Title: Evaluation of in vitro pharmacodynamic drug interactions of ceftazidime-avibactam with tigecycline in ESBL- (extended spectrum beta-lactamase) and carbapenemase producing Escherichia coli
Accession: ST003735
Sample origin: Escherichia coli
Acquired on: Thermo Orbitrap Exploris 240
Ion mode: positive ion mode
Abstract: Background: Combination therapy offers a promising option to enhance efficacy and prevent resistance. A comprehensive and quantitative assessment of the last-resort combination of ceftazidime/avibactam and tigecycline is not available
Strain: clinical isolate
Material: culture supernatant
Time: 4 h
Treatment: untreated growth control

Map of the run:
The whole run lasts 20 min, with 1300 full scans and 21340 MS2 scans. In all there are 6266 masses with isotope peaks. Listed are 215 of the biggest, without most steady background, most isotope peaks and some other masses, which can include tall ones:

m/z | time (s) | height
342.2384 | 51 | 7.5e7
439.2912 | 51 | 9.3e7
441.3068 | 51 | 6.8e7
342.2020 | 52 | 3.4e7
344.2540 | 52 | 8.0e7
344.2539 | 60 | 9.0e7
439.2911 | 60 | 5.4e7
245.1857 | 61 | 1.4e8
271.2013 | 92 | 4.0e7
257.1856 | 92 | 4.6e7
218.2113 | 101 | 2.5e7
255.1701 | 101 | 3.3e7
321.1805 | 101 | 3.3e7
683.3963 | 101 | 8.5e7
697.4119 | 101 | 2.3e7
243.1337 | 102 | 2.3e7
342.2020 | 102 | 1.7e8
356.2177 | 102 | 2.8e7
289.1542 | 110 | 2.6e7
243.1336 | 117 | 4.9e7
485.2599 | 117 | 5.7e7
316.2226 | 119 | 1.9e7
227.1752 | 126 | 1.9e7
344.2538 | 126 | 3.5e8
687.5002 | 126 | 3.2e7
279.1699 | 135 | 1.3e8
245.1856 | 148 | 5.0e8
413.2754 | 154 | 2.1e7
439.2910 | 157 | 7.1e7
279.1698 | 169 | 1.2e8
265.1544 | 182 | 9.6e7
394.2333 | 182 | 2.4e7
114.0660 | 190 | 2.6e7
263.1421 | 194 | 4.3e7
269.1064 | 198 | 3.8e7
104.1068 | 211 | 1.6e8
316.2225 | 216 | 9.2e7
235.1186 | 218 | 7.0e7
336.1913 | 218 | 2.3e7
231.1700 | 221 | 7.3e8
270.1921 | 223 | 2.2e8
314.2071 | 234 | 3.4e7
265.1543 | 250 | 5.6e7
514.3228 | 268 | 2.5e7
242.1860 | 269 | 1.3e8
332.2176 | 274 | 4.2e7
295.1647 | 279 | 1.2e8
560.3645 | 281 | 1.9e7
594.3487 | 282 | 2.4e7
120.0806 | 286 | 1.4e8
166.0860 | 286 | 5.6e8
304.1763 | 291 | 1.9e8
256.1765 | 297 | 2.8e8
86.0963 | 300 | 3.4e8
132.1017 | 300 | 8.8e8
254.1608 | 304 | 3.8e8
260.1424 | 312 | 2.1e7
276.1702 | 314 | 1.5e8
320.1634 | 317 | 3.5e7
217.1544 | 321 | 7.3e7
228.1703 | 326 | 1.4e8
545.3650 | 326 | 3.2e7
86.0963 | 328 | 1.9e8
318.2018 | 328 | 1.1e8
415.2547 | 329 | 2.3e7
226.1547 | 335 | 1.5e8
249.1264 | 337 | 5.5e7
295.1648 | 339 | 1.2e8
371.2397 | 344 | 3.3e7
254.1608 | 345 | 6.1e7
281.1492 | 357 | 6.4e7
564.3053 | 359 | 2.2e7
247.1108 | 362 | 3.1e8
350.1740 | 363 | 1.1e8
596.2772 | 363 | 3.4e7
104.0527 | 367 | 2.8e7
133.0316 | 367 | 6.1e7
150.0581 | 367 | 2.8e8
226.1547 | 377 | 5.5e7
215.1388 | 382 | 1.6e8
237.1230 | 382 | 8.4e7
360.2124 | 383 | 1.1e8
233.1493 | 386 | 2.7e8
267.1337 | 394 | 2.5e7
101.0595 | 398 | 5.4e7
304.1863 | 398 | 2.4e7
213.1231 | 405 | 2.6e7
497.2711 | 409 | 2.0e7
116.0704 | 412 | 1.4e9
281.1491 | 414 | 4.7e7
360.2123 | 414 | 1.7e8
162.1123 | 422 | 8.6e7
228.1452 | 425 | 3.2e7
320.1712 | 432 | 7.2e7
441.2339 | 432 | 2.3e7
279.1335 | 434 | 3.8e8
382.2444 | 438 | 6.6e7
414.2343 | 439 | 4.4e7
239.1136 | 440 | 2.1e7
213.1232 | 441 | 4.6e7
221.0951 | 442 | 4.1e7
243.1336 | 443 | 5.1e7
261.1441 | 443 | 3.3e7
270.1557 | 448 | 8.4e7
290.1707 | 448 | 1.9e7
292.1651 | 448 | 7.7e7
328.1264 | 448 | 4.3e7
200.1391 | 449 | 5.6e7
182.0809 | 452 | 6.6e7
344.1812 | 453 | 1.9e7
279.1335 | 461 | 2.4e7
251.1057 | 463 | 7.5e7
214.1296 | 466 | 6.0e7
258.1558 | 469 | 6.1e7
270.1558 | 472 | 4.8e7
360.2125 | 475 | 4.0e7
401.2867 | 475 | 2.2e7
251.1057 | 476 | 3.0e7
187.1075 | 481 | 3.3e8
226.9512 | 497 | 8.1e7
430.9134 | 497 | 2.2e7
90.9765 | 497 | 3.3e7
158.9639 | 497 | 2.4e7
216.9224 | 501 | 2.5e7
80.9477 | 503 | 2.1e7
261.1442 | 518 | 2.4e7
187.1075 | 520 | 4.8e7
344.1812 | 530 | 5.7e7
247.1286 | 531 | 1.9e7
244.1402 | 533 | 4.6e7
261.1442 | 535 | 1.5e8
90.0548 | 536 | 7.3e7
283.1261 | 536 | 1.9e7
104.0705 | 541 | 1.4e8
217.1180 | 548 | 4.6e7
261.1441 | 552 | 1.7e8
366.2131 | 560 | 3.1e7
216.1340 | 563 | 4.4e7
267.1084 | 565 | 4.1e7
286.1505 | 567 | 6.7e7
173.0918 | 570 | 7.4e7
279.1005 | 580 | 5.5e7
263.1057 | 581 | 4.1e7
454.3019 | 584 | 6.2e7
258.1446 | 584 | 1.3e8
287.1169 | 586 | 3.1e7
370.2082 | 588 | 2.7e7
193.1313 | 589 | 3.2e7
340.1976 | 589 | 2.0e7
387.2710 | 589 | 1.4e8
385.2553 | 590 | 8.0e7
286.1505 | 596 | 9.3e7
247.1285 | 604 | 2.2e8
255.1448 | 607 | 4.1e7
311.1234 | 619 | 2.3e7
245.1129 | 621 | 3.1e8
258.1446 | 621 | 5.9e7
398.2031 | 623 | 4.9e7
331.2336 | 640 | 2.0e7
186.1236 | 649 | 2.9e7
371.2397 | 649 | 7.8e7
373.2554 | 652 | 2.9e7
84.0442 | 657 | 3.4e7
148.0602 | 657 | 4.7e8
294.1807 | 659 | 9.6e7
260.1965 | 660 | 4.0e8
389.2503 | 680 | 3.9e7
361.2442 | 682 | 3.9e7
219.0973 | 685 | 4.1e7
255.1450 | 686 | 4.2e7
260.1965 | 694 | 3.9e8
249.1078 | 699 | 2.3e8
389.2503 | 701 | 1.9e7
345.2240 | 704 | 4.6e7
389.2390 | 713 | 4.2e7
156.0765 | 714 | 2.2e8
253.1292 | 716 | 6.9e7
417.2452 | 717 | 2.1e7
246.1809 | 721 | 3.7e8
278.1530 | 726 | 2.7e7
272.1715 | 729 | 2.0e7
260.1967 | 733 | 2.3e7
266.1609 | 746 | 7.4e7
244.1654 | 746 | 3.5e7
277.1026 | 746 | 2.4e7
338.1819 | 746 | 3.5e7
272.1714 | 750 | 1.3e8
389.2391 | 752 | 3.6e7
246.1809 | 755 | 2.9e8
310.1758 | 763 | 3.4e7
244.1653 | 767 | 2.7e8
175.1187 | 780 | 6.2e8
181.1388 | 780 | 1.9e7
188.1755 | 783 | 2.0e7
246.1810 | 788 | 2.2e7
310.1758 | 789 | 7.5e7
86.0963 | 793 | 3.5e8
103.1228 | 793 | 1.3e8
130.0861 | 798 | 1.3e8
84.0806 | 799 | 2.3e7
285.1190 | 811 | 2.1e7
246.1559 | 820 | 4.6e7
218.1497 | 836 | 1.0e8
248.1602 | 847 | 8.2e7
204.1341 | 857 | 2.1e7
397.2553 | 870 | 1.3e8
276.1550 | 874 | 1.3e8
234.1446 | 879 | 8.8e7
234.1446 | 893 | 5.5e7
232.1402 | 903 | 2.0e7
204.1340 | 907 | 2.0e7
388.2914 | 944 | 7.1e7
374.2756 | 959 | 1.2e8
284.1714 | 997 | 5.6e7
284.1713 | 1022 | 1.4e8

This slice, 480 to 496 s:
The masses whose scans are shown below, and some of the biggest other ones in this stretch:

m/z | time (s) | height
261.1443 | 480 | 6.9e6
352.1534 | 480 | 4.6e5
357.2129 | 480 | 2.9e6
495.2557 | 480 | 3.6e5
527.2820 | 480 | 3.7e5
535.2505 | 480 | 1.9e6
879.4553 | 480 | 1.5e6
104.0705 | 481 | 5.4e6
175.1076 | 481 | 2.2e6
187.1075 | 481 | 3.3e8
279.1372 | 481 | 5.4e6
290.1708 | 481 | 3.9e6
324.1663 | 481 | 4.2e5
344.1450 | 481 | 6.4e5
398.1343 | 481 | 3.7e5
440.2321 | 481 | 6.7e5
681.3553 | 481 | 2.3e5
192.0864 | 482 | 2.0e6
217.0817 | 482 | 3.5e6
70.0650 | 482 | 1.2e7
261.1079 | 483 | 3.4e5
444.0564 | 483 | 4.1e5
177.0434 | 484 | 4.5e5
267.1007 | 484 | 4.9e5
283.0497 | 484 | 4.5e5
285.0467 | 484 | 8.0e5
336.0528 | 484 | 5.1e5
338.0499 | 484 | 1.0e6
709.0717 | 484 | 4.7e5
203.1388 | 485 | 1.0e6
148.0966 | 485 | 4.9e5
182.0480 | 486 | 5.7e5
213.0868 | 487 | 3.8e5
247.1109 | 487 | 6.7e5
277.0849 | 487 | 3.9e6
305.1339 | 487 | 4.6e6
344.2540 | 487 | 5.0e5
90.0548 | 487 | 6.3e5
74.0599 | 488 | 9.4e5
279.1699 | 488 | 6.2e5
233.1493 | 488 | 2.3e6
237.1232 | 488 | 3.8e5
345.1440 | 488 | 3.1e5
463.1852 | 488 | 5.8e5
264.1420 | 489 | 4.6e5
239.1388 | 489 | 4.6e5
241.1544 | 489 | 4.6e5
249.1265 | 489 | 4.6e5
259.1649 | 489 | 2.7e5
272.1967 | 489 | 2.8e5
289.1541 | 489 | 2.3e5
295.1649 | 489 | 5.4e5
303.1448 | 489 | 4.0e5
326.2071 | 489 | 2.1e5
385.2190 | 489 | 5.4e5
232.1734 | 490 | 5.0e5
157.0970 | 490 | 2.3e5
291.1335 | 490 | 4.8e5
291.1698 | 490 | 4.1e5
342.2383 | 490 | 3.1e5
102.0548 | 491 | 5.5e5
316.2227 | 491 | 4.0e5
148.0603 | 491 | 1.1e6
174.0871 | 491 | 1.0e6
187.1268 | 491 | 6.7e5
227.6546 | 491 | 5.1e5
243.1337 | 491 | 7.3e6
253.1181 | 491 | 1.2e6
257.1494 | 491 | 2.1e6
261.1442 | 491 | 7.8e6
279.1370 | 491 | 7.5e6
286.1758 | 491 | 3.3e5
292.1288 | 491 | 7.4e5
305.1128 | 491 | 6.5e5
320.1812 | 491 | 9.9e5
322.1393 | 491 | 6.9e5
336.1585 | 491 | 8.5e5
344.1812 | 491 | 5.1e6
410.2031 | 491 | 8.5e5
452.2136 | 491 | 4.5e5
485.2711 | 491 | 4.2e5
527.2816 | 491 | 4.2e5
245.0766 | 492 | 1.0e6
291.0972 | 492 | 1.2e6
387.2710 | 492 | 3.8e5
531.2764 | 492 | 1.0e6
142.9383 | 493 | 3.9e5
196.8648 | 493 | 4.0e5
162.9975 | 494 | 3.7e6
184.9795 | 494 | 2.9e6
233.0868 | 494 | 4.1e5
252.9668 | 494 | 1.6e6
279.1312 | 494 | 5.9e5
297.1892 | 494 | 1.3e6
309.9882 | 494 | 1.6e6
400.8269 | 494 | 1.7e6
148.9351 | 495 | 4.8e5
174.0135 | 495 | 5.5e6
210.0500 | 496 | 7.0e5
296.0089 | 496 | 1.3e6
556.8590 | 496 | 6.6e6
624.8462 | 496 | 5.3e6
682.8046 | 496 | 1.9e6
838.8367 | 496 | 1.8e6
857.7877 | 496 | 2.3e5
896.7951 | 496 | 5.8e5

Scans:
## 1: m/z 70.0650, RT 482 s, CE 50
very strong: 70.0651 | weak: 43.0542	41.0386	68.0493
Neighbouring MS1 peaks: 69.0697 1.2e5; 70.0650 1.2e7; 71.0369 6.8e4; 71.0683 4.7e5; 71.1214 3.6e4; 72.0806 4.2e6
Ion formula C4H8N+; adduct and structure open. Possibly formed in the source.
Peak assignments: 70.0651: C4H8N+ precursor | 43.0542: C3H7+ | 41.0386: C3H5+

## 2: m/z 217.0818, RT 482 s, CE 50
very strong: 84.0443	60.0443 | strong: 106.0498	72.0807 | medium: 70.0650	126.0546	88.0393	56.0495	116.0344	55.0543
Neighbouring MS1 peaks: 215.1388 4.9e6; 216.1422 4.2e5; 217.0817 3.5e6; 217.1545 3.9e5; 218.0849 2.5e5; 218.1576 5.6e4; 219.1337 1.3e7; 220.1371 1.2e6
[M+H]+ of C8H12N2O5; a weak lead is O=C1CCC(C(=O)NC(CO)C(=O)O)N1 or something close to it. Class: Carboxylic acids and derivatives.
Candidates, with the chance of each: O=C1CCC(C(=O)NC(CO)C(=O)O)N1 as [M+H]+ 35% | H-glu-ser-oh, NC(CCC(=O)O)C(=O)NC(CO)C(=O)O as [M+H-H2O]+ 9% | other 56%
Peak assignments: 126.0546: C6H8NO2+ | 116.0344: C4H6NO3+ | 106.0498: C3H8NO3+ | 88.0393: C3H6NO2+ | 84.0443: C4H6NO+ | 72.0807: C4H10N+ | 70.0650: C4H8N+ | 60.0443: C2H6NO+ | 56.0495: C3H6N+ | 55.0543: C4H7+

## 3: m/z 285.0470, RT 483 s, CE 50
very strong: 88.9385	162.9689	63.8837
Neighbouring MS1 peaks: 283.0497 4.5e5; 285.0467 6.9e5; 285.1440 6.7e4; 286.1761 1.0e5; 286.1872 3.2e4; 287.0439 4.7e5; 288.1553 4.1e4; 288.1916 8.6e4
Tentative composition C10H13N4O2S2+. Some main peaks are unassigned, so the spectrum may be mixed.

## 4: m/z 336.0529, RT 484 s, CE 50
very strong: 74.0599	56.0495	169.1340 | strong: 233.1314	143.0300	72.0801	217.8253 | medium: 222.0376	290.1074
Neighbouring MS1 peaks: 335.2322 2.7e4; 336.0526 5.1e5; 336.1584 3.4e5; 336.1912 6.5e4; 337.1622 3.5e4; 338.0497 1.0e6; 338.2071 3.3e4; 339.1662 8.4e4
Fragments with one fitting formula: 74.0599 C3H8NO+, 56.0495 C3H6N+. No formula scored well. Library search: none.

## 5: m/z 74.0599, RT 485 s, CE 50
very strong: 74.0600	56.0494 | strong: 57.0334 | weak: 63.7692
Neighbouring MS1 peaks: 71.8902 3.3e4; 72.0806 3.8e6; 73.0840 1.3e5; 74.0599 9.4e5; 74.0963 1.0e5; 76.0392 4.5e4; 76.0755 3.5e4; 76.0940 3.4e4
Ion formula C3H8NO+; adduct and structure open. Possibly formed in the source.
Peak assignments: 74.0600: C3H8NO+ precursor | 57.0334: C3H5O+ | 56.0494: C3H6N+

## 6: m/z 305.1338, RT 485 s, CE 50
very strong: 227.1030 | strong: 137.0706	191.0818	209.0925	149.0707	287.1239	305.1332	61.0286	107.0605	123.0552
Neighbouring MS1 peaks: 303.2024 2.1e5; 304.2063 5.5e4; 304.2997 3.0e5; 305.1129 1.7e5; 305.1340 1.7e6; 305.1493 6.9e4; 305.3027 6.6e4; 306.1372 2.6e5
[M+H]+ of C12H20N2O7; probably Deoxyfructosazine, OCC(O)C(O)Cc1cnc(C(O)C(O)C(O)CO)cn1 or a near isomer. Class: Diazines.
Candidates for C12H20N2O7 [M+H]+, with the chance of each: Deoxyfructosazine, OCC(O)C(O)Cc1cnc(C(O)C(O)C(O)CO)cn1 31% | OCC(O)C(O)Cc1cncc(C(O)C(O)C(O)CO)n1 11% | other 58%
Peak assignments: 305.1332: C12H21N2O7+ precursor | 287.1239: C12H19N2O6+ | 227.1030: C10H15N2O4+ | 209.0925: C10H13N2O3+ | 191.0818: C10H11N2O2+ | 149.0707: C8H9N2O+ | 137.0706: C7H9N2O+ | 123.0552: C6H7N2O+ | 107.0605: C6H7N2+ | 61.0286: C2H5O2+

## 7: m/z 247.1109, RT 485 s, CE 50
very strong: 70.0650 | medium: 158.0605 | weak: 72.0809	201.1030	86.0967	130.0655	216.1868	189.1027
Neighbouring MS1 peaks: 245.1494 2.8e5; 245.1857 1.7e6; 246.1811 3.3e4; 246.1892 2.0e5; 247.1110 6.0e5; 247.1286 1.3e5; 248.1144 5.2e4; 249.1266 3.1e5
[M+H]+ of C10H18N2O3S; probably Methionylproline, CSCCC(N)C(=O)N1CCCC1C(=O)O or a near isomer. Class: Carboxylic acids and derivatives.
Peak assignments: 130.0655: C9H8N+ | 86.0967: C5H12N+ | 72.0809: C4H10N+ | 70.0650: C4H8N+

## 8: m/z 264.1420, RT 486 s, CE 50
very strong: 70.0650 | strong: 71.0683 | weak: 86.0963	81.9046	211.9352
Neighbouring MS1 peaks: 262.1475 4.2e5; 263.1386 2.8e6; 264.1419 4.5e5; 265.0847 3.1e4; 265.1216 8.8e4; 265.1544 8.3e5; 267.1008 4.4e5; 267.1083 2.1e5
[M+H]+ of C14H18N2O3; probably Prolylyphenylalanine, O=C(O)C(Cc1ccccc1)NC(=O)C1CCCN1 or a near isomer. What was isolated is the M+1 isotope of that ion.

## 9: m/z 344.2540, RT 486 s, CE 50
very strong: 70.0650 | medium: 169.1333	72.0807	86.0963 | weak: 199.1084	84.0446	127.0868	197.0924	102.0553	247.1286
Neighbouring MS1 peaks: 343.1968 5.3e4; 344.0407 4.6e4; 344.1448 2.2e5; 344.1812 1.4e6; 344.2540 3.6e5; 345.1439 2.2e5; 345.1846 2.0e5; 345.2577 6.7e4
Tentative composition C17H34N3O4+. The spectrum may be mixed.
Peak assignments: 199.1084: C9H15N2O3+ | 169.1333: C9H17N2O+ | 86.0963: C5H12N+ | 84.0446: C4H6NO+ | 72.0807: C4H10N+ | 70.0650: C4H8N+

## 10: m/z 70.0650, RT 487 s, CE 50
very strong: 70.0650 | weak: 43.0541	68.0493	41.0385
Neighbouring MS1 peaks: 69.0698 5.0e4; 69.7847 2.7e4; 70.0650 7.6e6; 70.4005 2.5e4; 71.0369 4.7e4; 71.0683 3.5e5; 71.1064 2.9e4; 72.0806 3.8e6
Ion formula C4H8N+; adduct and structure open. Possibly formed in the source.
Peak assignments: 70.0650: C4H8N+ precursor | 43.0541: C3H7+ | 41.0385: C3H5+

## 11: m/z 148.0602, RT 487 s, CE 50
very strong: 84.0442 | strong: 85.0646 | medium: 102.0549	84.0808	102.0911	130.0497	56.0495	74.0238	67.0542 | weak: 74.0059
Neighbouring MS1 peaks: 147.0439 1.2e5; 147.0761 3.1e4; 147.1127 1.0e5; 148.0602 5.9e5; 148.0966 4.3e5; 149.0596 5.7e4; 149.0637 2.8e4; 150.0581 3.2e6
[M+H]+ of C5H9NO4; best candidate, uncertain: glutamic acid, NC(CCC(=O)O)C(=O)O. Class: Carboxylic acids and derivatives.
Candidates for C5H9NO4 [M+H]+, with the chance of each: glutamic acid, NC(CCC(=O)O)C(=O)O 56% | 4-Hydroxyglutamate semialdehyde, NC(CC(O)C=O)C(=O)O 8% | threo-beta-Methylaspartic acid, CC(C(=O)O)C(N)C(=O)O 6% | 5-amino-5-hydroxy-4-oxopentanoic acid, NC(O)C(=O)CCC(=O)O 4% | other 26%
Peak assignments: 130.0497: C5H8NO3+ | 102.0549: C4H8NO2+ | 84.0442: C4H6NO+ | 74.0238: C2H4NO2+ | 56.0495: C3H6N+

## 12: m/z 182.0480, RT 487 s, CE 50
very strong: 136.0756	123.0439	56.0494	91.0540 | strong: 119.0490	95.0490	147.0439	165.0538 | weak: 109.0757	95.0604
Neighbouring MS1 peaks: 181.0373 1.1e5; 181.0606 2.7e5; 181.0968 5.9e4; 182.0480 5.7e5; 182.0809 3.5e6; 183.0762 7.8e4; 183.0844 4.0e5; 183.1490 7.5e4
Tentative composition C5H12NO4S+. Some main peaks are unassigned, so the spectrum may be mixed. The spectrum may be mixed.

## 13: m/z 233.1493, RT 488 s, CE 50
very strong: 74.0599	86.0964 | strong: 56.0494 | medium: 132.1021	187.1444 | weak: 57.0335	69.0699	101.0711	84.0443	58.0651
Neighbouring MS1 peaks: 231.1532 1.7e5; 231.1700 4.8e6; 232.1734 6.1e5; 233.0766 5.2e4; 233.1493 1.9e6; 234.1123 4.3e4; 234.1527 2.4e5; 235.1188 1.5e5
Likely formula C10H20N2O4 ([M+H]+, ion C10H21N2O4+). Class: Carboxylic acids and derivatives.
Peak assignments: 187.1444: C9H19N2O2+ | 132.1021: C6H14NO2+ | 86.0964: C5H12N+ | 74.0599: C3H8NO+ | 57.0335: C3H5O+ | 56.0494: C3H6N+

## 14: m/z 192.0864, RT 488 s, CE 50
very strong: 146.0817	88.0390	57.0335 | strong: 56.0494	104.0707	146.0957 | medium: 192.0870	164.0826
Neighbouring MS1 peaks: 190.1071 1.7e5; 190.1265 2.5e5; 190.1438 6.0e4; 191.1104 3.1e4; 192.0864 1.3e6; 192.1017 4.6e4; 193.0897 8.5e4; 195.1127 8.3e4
Likely formula C7H13NO5 ([M+H]+, ion C7H14NO5+). Class: Carboxylic acids and derivatives.
Candidates for C7H13NO5 [M+H]+, with the chance of each: CC1(C(=O)O)NC(CO)(CO)CO1 34% | other 66%
Peak assignments: 192.0870: C7H14NO5+ precursor | 146.0817: C6H12NO3+ | 104.0707: C4H10NO2+ | 88.0390: C3H6NO2+ | 57.0335: C3H5O+ | 56.0494: C3H6N+

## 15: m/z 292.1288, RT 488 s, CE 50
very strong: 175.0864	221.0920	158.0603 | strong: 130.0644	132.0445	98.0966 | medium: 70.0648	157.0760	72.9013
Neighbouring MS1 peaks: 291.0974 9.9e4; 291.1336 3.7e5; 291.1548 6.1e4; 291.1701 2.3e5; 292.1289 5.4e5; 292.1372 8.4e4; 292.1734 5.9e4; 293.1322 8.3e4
Likely formula C14H17N3O4 ([M+H]+, ion C14H18N3O4+). Class: Carboxylic acids and derivatives.
Candidates for C14H17N3O4 [M+H]+, with the chance of each: CC(N)C(=O)NC(CC1C(=O)Nc2ccccc21)C(=O)O (in silico) 6% | CC(NC(=O)C(N)CC1C(=O)Nc2ccccc21)C(=O)O (in silico) 4% | other 90%
Peak assignments: 221.0920: C11H13N2O3+ | 175.0864: C10H11N2O+ | 158.0603: C10H8NO+ | 157.0760: C10H9N2+ | 132.0445: C8H6NO+ | 130.0644: C9H8N+ | 98.0966: C6H12N+ | 70.0648: C4H8N+

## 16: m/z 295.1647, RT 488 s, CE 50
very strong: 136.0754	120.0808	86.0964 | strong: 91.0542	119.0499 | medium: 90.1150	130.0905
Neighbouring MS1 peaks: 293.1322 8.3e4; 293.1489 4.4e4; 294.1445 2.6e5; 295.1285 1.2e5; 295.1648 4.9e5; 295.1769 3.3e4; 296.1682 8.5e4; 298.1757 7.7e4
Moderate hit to H-Tyr-Leu-OH, CC(C)CC(NC(=O)C(N)Cc1ccc(O)cc1)C(=O)O; C15H22N2O4 as [M+H]+. The formula is firmer than the structure. Belongs to Organic acids and derivatives > Carboxylic acids and derivatives.
Peak assignments: 136.0754: C8H10NO+ | 120.0808: C8H10N+ | 119.0499: C8H7O+ | 91.0542: C7H7+ | 86.0964: C5H12N+

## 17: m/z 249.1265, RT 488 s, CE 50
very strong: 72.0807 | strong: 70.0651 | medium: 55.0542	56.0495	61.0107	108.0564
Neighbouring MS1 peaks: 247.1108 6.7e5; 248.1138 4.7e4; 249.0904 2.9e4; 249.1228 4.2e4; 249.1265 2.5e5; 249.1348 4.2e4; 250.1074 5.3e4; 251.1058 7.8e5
[M+H]+ of C10H20N2O3S; probably CSCCC(NC(=O)C(N)C(C)C)C(=O)O or a near isomer. Class: Carboxylic acids and derivatives.
Peak assignments: 72.0807: C4H10N+ | 70.0651: C4H8N+ | 61.0107: C2H5S+ | 56.0495: C3H6N+ | 55.0542: C4H7+

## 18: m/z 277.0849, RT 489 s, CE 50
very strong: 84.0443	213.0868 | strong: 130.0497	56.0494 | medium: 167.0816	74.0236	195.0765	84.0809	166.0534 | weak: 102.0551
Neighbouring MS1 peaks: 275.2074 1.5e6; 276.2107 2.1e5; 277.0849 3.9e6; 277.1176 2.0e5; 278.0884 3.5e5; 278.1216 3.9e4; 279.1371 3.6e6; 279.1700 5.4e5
Ion formula C10H17N2O5S+; adduct and structure open.
Peak assignments: 213.0868: C9H13N2O4+ | 195.0765: C9H11N2O3+ | 167.0816: C8H11N2O2+ | 166.0534: C5H12NO3S+ | 130.0497: C5H8NO3+ | 84.0809: C5H10N+ | 84.0443: C4H6NO+ | 74.0236: C2H4NO2+ | 56.0494: C3H6N+

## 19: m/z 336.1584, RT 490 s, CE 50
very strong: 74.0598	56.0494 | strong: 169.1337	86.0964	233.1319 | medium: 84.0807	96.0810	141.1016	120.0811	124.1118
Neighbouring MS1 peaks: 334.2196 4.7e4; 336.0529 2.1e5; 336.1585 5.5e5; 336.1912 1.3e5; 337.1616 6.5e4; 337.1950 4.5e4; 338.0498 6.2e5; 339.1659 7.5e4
Likely formula C13H25N3O5S ([M+H]+, ion C13H26N3O5S+). Class: Polypeptides.
Peak assignments: 233.1319: C10H21N2O2S+ | 169.1337: C9H17N2O+ | 141.1016: C7H13N2O+ | 124.1118: C8H14N+ | 120.0811: C8H10N+ | 96.0810: C6H10N+ | 86.0964: C5H12N+ | 84.0807: C5H10N+ | 74.0598: C3H8NO+ | 56.0494: C3H6N+

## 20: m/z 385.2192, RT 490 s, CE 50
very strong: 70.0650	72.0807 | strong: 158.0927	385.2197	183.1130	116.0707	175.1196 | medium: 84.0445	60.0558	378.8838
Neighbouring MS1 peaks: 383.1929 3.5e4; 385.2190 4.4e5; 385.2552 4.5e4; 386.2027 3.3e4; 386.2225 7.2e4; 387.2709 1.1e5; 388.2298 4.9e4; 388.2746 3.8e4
[M+H]+ of C16H28N6O5; probably PyroGlu-Val-Arg, CC(C)C(NC(=O)C1CCC(=O)N1)C(=O)NC(CCCN=C(N)N)C(=O)O or a near isomer. Class: Polypeptides.
Peak assignments: 385.2197: C16H29N6O5+ precursor | 183.1130: C9H15N2O2+ | 175.1196: C6H15N4O2+ | 158.0927: C6H12N3O2+ | 116.0707: C5H10NO2+ | 84.0445: C4H6NO+ | 72.0807: C4H10N+ | 70.0650: C4H8N+

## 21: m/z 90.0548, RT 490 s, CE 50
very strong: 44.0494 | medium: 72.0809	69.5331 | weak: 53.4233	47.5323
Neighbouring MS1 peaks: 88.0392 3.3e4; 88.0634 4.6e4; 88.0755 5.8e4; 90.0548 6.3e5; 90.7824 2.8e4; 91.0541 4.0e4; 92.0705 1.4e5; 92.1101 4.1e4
[M+H]+ of C3H7NO2; best candidate, uncertain: Alanine, CC(N)C(=O)O.
Candidates for C3H7NO2 [M+H]+, with the chance of each: Alanine, CC(N)C(=O)O 51% | Sarcosine, CNCC(=O)O 13% | other 36%
Peak assignments: 44.0494: C2H6N+

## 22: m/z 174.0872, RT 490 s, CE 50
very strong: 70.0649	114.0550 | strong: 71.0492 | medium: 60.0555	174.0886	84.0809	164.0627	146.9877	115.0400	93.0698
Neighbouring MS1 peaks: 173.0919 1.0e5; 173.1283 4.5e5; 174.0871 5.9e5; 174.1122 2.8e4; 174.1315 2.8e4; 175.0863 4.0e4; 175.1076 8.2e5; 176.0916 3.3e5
[M+H]+ of C6H11N3O3; best candidate, uncertain: 2-oxoarginine, N=C(N)NCCCC(=O)C(=O)O. Class: Carboxylic acids and derivatives.
Candidates for C6H11N3O3 [M+H]+, with the chance of each: 2-oxoarginine, N=C(N)NCCCC(=O)C(=O)O 69% | other 31%
Peak assignments: 174.0886: C6H12N3O3+ precursor | 114.0550: C5H8NO2+ | 84.0809: C5H10N+ | 71.0492: C4H7O+ | 70.0649: C4H8N+

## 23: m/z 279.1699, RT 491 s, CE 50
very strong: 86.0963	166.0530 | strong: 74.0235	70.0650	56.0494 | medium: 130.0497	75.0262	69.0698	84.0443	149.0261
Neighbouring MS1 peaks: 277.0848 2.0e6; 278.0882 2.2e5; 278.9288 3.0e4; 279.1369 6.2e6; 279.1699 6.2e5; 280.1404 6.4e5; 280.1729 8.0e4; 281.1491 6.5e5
Ion formula C15H23N2O3+; adduct and structure open. Class: Carboxylic acids and derivatives.
Candidates for C15H22N2O3 [M+H]+, with the chance of each: H-Ile-Phe, CCC(C)C(N)C(=O)NC(Cc1ccccc1)C(=O)O 6% | H-Leu-Phe-OH, CC(C)CC(N)C(=O)NC(Cc1ccccc1)C(=O)O 4% | other 90%
Peak assignments: 130.0497: C5H8NO3+ | 86.0963: C5H12N+ | 84.0443: C4H6NO+ | 74.0235: C2H4NO2+ | 70.0650: C4H8N+ | 69.0698: C5H9+ | 56.0494: C3H6N+

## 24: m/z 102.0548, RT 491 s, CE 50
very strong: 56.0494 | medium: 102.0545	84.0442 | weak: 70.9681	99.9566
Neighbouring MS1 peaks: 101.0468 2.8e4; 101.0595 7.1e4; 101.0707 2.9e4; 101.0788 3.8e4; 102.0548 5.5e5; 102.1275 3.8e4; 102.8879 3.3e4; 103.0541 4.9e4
Ion formula C4H8NO2+; adduct and structure open. Class: Carboxylic acids and derivatives. Possibly formed in the source.
Peak assignments: 102.0545: C4H8NO2+ precursor | 84.0442: C4H6NO+ | 56.0494: C3H6N+

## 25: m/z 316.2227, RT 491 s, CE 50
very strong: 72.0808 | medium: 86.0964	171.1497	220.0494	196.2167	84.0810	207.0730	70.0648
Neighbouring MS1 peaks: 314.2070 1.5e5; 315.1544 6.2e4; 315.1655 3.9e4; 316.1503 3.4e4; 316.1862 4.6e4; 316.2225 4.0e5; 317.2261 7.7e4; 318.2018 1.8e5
[M+H]+ of C15H29N3O4; probably CC(C)C(N)C(=O)NC(C(=O)NC(C(=O)O)C(C)C)C(C)C or a near isomer.
Peak assignments: 171.1497: C9H19N2O+ | 86.0964: C5H12N+ | 84.0810: C5H10N+ | 72.0808: C4H10N+ | 70.0648: C4H8N+

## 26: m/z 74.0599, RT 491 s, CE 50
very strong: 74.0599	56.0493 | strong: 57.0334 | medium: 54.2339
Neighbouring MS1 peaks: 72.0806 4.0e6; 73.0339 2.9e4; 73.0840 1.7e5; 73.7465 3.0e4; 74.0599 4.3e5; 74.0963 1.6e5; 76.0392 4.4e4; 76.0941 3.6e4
Ion formula C3H8NO+; adduct and structure open. Possibly formed in the source.
Peak assignments: 74.0599: C3H8NO+ precursor | 57.0334: C3H5O+ | 56.0493: C3H6N+

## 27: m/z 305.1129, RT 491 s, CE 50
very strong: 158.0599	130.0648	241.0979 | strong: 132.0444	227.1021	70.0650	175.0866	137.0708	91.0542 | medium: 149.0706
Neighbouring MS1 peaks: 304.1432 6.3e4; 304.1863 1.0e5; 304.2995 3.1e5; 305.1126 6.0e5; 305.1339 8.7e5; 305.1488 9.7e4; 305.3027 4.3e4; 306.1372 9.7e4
Likely formula C15H16N2O5 ([M+H]+, ion C15H17N2O5+). The spectrum may be mixed.
Peak assignments: 175.0866: C10H11N2O+ | 158.0599: C10H8NO+ | 149.0706: C8H9N2O+ | 137.0708: C7H9N2O+ | 132.0444: C8H6NO+ | 130.0648: C9H8N+ | 91.0542: C7H7+ | 70.0650: C4H8N+

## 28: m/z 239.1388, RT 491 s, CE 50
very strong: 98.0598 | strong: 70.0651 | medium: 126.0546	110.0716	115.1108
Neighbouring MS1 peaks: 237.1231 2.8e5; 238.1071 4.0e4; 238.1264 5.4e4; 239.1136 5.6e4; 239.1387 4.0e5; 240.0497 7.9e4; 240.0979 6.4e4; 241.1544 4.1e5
Ion formula C12H19N2O3+; adduct and structure open.
Candidates for C12H18N2O3 [M+H]+, with the chance of each: O=C1CCCN1CC(=O)N1CC(O)(C2CC2)C1 13% | other 87%
Peak assignments: 126.0546: C6H8NO2+ | 115.1108: C7H15O+ | 98.0598: C5H8NO+ | 70.0651: C4H8N+

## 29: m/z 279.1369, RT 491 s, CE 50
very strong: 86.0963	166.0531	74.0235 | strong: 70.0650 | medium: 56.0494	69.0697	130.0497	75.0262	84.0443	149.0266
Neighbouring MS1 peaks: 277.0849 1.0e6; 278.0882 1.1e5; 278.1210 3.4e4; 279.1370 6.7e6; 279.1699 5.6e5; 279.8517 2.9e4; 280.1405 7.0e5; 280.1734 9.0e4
Likely formula C11H22N2O4S ([M+H]+, ion C11H23N2O4S+). Class: Carboxylic acids and derivatives.
Candidates for C11H22N2O4S [M+H]+, with the chance of each: Ile-Met(O), CCC(C)C(N)C(=O)NC(CC[S+](C)[O-])C(=O)O 32% | CC(C)CC(N)C(=O)NC(CCS(C)=O)C(=O)O 9% | other 59%
Peak assignments: 166.0531: C5H12NO3S+ | 149.0266: C5H9O3S+ | 130.0497: C5H8NO3+ | 86.0963: C5H12N+ | 84.0443: C4H6NO+ | 74.0235: C2H4NO2+ | 70.0650: C4H8N+ | 69.0697: C5H9+ | 56.0494: C3H6N+

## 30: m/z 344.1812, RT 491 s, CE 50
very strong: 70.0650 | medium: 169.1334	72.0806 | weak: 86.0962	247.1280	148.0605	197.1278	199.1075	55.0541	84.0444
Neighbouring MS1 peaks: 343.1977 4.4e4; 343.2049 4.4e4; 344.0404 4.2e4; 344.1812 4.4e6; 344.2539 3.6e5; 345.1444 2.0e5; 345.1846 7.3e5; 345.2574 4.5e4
[M+H]+ of C15H25N3O6; probably Pro-Val-Glu, CC(C)C(NC(=O)C1CCCN1)C(=O)NC(CCC(=O)O)C(=O)O or a near isomer.
Peak assignments: 169.1334: C9H17N2O+ | 86.0962: C5H12N+ | 72.0806: C4H10N+ | 70.0650: C4H8N+

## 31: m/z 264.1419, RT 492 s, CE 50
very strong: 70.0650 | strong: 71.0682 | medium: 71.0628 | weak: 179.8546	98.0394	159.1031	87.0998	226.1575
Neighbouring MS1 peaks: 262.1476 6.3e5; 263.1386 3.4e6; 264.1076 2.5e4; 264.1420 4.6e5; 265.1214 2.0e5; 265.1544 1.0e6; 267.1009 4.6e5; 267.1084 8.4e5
[M+H]+ of C14H18N2O3; probably Prolylyphenylalanine, O=C(O)C(Cc1ccccc1)NC(=O)C1CCCN1 or a near isomer. What was isolated is the M+1 isotope of that ion.

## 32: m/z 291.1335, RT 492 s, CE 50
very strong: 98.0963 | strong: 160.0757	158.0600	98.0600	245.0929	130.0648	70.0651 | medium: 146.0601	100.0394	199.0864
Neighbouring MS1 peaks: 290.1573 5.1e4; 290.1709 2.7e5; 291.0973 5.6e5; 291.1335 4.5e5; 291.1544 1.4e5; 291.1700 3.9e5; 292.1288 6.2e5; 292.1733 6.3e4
Likely formula C15H18N2O4 ([M+H]+, ion C15H19N2O4+). The spectrum may be mixed.
Peak assignments: 199.0864: C12H11N2O+ | 160.0757: C10H10NO+ | 158.0600: C10H8NO+ | 146.0601: C9H8NO+ | 130.0648: C9H8N+ | 100.0394: C4H6NO2+ | 98.0963: C6H12N+ | 98.0600: C5H8NO+ | 70.0651: C4H8N+

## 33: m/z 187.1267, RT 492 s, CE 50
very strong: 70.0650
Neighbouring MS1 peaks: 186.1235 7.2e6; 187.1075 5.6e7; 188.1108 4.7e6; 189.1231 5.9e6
Likely formula C8H15N3O2 ([M+H]+, ion C8H16N3O2+). What was isolated is the M+1 isotope of that ion. The spectrum may be mixed.

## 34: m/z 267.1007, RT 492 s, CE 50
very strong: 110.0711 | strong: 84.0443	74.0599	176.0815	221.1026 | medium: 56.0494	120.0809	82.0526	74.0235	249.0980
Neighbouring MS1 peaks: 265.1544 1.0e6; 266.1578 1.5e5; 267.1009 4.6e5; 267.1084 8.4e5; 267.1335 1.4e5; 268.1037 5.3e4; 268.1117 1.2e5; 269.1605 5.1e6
Likely formula C9H18N2O5S ([M+H]+, ion C9H19N2O5S+). The spectrum may be mixed.

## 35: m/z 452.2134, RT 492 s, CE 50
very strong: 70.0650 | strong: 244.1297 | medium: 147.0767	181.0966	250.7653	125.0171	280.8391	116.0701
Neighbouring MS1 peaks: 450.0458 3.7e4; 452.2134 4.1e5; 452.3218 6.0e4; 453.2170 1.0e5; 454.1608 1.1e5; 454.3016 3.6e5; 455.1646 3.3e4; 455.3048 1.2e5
Likely formula C20H29N5O7 ([M+H]+, ion C20H30N5O7+). Class: Polypeptides.
Candidates for C20H29N5O7 [M+H]+, with the chance of each: NC(=O)CCC(NC(=O)C1CCCN1C(=O)C1CCCN1C(=O)C1CCC(=O)N1)C(=O)O (in silico) 19% | other 81%
Peak assignments: 244.1297: C10H18N3O4+ | 181.0966: C9H13N2O2+ | 147.0767: C5H11N2O3+ | 116.0701: C5H10NO2+ | 70.0650: C4H8N+

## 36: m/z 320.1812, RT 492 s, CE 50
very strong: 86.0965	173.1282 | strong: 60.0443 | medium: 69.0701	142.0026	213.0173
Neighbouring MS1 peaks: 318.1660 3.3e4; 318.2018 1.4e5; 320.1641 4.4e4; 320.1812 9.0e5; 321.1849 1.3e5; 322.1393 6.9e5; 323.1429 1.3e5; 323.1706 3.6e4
Likely formula C13H25N3O6 ([M+H]+, ion C13H26N3O6+). Class: Polypeptides.
Peak assignments: 173.1282: C8H17N2O2+ | 86.0965: C5H12N+ | 69.0701: C5H9+ | 60.0443: C2H6NO+

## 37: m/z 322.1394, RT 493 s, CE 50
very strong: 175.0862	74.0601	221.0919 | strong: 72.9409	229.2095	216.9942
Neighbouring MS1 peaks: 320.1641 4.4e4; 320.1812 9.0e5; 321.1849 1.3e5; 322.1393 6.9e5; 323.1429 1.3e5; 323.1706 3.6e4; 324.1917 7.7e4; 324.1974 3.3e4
Likely formula C15H19N3O5 ([M+H]+, ion C15H20N3O5+).
Candidates for C15H19N3O5 [M+H]+, with the chance of each: Carboquone, COC(COC(N)=O)C1=C(N2CC2)C(=O)C(C)=C(N2CC2)C1=O 43% | other 57%
Peak assignments: 221.0919: C11H13N2O3+ | 175.0862: C10H11N2O+ | 74.0601: C3H8NO+

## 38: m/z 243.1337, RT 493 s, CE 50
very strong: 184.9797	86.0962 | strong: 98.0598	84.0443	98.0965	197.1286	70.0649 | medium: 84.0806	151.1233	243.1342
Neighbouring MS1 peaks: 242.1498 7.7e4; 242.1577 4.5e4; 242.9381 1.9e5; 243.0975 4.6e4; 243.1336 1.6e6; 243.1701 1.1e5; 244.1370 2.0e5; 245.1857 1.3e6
Likely formula C11H18N2O4 ([M+H]+, ion C11H19N2O4+). Class: Carboxylic acids and derivatives.
Peak assignments: 243.1342: C11H19N2O4+ precursor | 197.1286: C10H17N2O2+ | 151.1233: C9H15N2+ | 98.0965: C6H12N+ | 98.0598: C5H8NO+ | 86.0962: C5H12N+ | 84.0806: C5H10N+ | 84.0443: C4H6NO+ | 70.0649: C4H8N+

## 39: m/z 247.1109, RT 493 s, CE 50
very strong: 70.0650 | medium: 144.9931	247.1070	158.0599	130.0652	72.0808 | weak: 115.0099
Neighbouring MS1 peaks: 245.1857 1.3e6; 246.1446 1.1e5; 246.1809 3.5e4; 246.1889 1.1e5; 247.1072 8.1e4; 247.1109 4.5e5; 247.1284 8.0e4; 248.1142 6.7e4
[M+H]+ of C10H18N2O3S; a weak lead is Methionylproline, CSCCC(N)C(=O)N1CCCC1C(=O)O or something close to it. Class: Carboxylic acids and derivatives.
Peak assignments: 130.0652: C9H8N+ | 72.0808: C4H10N+ | 70.0650: C4H8N+

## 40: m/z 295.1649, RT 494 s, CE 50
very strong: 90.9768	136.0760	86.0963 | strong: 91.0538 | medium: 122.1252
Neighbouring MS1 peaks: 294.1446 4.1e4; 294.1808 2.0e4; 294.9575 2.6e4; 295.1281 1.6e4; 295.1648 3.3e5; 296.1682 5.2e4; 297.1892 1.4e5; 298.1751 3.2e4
Likely formula C15H22N2O4 ([M+H]+, ion C15H23N2O4+). Class: Carboxylic acids and derivatives.
Candidates for C15H22N2O4 [M+H]+, with the chance of each: H-Tyr-Ile-OH, CCC(C)C(NC(=O)C(N)Cc1ccc(O)cc1)C(=O)O 6% | H-Tyr-Leu-OH, CC(C)CC(NC(=O)C(N)Cc1ccc(O)cc1)C(=O)O 6% | H-Leu-Tyr-OH, CC(C)CC(N)C(=O)NC(Cc1ccc(O)cc1)C(=O)O 3% | other 85%
Peak assignments: 136.0760: C8H10NO+ | 91.0538: C7H7+ | 86.0963: C5H12N+

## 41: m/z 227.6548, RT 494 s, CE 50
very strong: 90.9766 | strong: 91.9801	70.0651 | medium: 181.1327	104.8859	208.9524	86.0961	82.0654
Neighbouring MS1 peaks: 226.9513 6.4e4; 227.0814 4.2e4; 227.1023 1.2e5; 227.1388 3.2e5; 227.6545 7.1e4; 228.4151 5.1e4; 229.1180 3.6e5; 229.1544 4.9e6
No formula scored well. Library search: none. The spectrum may be mixed.

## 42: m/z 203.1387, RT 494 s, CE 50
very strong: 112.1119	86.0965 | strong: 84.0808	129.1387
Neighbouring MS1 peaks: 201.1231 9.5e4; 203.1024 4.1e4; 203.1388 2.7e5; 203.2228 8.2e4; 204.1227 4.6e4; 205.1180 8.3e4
Likely formula C9H18N2O3 ([M+H]+, ion C9H19N2O3+).
Peak assignments: 129.1387: C7H17N2+ | 112.1119: C7H14N+ | 86.0965: C5H12N+ | 84.0808: C5H10N+

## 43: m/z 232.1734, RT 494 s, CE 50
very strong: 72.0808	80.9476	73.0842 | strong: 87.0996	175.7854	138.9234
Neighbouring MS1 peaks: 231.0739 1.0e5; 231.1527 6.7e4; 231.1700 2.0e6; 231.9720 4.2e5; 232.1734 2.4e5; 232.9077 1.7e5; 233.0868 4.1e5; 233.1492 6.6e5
Ion formula C11H23N2O3+; adduct and structure open. What was isolated is the M+1 isotope of that ion. The spectrum may be mixed.

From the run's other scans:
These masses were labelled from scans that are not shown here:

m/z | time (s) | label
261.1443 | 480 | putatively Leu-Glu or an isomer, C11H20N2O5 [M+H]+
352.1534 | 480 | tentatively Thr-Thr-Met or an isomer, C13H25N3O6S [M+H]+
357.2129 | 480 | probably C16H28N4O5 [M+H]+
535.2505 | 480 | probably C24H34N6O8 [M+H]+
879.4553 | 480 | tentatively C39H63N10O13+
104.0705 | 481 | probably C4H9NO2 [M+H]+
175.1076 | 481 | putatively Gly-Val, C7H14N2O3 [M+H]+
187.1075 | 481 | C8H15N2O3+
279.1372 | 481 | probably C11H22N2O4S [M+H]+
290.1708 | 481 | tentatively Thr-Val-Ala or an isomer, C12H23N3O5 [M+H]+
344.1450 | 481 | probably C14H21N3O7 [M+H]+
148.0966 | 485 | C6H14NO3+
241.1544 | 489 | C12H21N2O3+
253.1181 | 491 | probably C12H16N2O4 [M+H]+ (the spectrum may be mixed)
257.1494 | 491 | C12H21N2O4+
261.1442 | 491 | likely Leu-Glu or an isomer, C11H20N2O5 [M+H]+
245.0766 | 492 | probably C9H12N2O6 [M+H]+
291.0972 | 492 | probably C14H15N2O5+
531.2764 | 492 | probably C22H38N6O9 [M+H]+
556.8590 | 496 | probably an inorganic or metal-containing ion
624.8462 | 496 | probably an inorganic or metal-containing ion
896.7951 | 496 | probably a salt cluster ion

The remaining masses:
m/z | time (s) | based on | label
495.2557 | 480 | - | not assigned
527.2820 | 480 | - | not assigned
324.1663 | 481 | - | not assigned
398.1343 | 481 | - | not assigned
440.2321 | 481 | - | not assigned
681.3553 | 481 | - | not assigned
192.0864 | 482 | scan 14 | probably C7H13NO5 [M+H]+
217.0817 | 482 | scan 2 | tentatively O=C1CCC(C(=O)NC(CO)C(=O)O)N1 or an isomer, C8H12N2O5 [M+H]+
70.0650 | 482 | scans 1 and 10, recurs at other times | C4H8N+ (perhaps background, or a peak's tail)
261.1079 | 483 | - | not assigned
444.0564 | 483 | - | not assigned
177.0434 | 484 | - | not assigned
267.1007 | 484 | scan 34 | probably C9H18N2O5S [M+H]+ (the spectrum may be mixed)
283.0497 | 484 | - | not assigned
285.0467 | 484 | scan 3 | tentatively C10H13N4O2S2+ (the spectrum may be mixed)
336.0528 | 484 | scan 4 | not assigned
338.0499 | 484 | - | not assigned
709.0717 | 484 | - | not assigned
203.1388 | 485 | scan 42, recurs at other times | probably C9H18N2O3 [M+H]+ (perhaps background, or a peak's tail)
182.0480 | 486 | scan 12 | tentatively C5H12NO4S+ (the spectrum may be mixed)
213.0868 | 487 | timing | probably an in-source fragment of the molecule that gives 277.0849 (C10H17N2O5S+)
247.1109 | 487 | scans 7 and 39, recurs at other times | likely Methionylproline or an isomer, C10H18N2O3S [M+H]+ (perhaps background, or a peak's tail)
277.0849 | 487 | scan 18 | C10H17N2O5S+
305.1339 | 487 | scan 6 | likely Deoxyfructosazine or an isomer, C12H20N2O7 [M+H]+
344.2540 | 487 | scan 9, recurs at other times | tentatively C17H34N3O4+ (the spectrum may be mixed) (perhaps background, or a peak's tail)
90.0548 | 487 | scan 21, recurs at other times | tentatively Alanine, C3H7NO2 [M+H]+ (perhaps background, or a peak's tail)
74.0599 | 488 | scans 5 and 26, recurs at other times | C3H8NO+ (perhaps background, or a peak's tail)
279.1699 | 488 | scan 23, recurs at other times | C15H23N2O3+ (perhaps background, or a peak's tail)
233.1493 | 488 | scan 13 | probably C10H20N2O4 [M+H]+
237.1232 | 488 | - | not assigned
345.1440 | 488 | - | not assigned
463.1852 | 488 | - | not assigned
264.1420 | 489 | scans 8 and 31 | perhaps an isotope peak of C14H19N2O3+
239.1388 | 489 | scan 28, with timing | probably [M+H-H2O]+ of the molecule that gives 257.1494 (C12H20N2O4)
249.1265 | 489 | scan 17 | likely CSCCC(NC(=O)C(N)C(C)C)C(=O)O or an isomer, C10H20N2O3S [M+H]+
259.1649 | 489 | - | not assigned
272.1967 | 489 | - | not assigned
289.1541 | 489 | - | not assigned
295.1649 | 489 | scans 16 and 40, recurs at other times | tentatively H-Tyr-Leu-OH or an isomer, C15H22N2O4 [M+H]+ (perhaps background, or a peak's tail)
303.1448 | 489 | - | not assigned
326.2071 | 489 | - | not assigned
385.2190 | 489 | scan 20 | likely PyroGlu-Val-Arg or an isomer, C16H28N6O5 [M+H]+
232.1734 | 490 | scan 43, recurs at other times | perhaps an isotope peak of C11H23N2O3+ (perhaps background, or a peak's tail)
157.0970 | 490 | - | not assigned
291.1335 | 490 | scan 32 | probably C15H18N2O4 [M+H]+ (the spectrum may be mixed)
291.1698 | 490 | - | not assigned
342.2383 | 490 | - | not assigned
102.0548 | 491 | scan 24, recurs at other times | C4H8NO2+ (perhaps background, or a peak's tail)
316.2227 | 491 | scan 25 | likely CC(C)C(N)C(=O)NC(C(=O)NC(C(=O)O)C(C)C)C(C)C or an isomer, C15H29N3O4 [M+H]+
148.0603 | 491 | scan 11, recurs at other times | tentatively glutamic acid, C5H9NO4 [M+H]+ (perhaps background, or a peak's tail)
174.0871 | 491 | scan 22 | tentatively 2-oxoarginine, C6H11N3O3 [M+H]+
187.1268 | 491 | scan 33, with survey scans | probably an isotope peak of 186.1235
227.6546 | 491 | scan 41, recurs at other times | not assigned (perhaps background, or a peak's tail)
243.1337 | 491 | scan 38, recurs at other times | probably C11H18N2O4 [M+H]+ (perhaps background, or a peak's tail)
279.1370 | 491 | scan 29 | probably C11H22N2O4S [M+H]+
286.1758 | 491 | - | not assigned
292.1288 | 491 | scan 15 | probably C14H17N3O4 [M+H]+
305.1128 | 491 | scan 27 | probably C15H16N2O5 [M+H]+ (the spectrum may be mixed)
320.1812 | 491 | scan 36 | probably C13H25N3O6 [M+H]+
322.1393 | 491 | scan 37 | probably C15H19N3O5 [M+H]+
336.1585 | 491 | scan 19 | probably C13H25N3O5S [M+H]+
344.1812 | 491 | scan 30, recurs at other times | likely Pro-Val-Glu or an isomer, C15H25N3O6 [M+H]+ (perhaps background, or a peak's tail)
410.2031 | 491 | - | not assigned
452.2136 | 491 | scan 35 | probably C20H29N5O7 [M+H]+
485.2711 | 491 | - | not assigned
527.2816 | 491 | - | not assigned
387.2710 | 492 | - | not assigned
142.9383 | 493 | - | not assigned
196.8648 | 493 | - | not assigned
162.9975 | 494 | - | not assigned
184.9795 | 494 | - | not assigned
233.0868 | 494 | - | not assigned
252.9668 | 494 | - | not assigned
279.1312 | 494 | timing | probably [M+Na]+ of the molecule that gives 257.1494 (C12H20N2O4)
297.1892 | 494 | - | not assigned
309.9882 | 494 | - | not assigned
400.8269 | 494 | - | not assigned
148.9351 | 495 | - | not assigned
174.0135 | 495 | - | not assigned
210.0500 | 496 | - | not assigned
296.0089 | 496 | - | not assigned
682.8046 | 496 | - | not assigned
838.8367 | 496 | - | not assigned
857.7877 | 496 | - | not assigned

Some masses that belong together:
- At 491 s, 3 masses probably come from one molecule, C12H20N2O4: 257.1494 [M+H]+, 279.1312 [M+Na]+ and 239.1388 [M+H-H2O]+.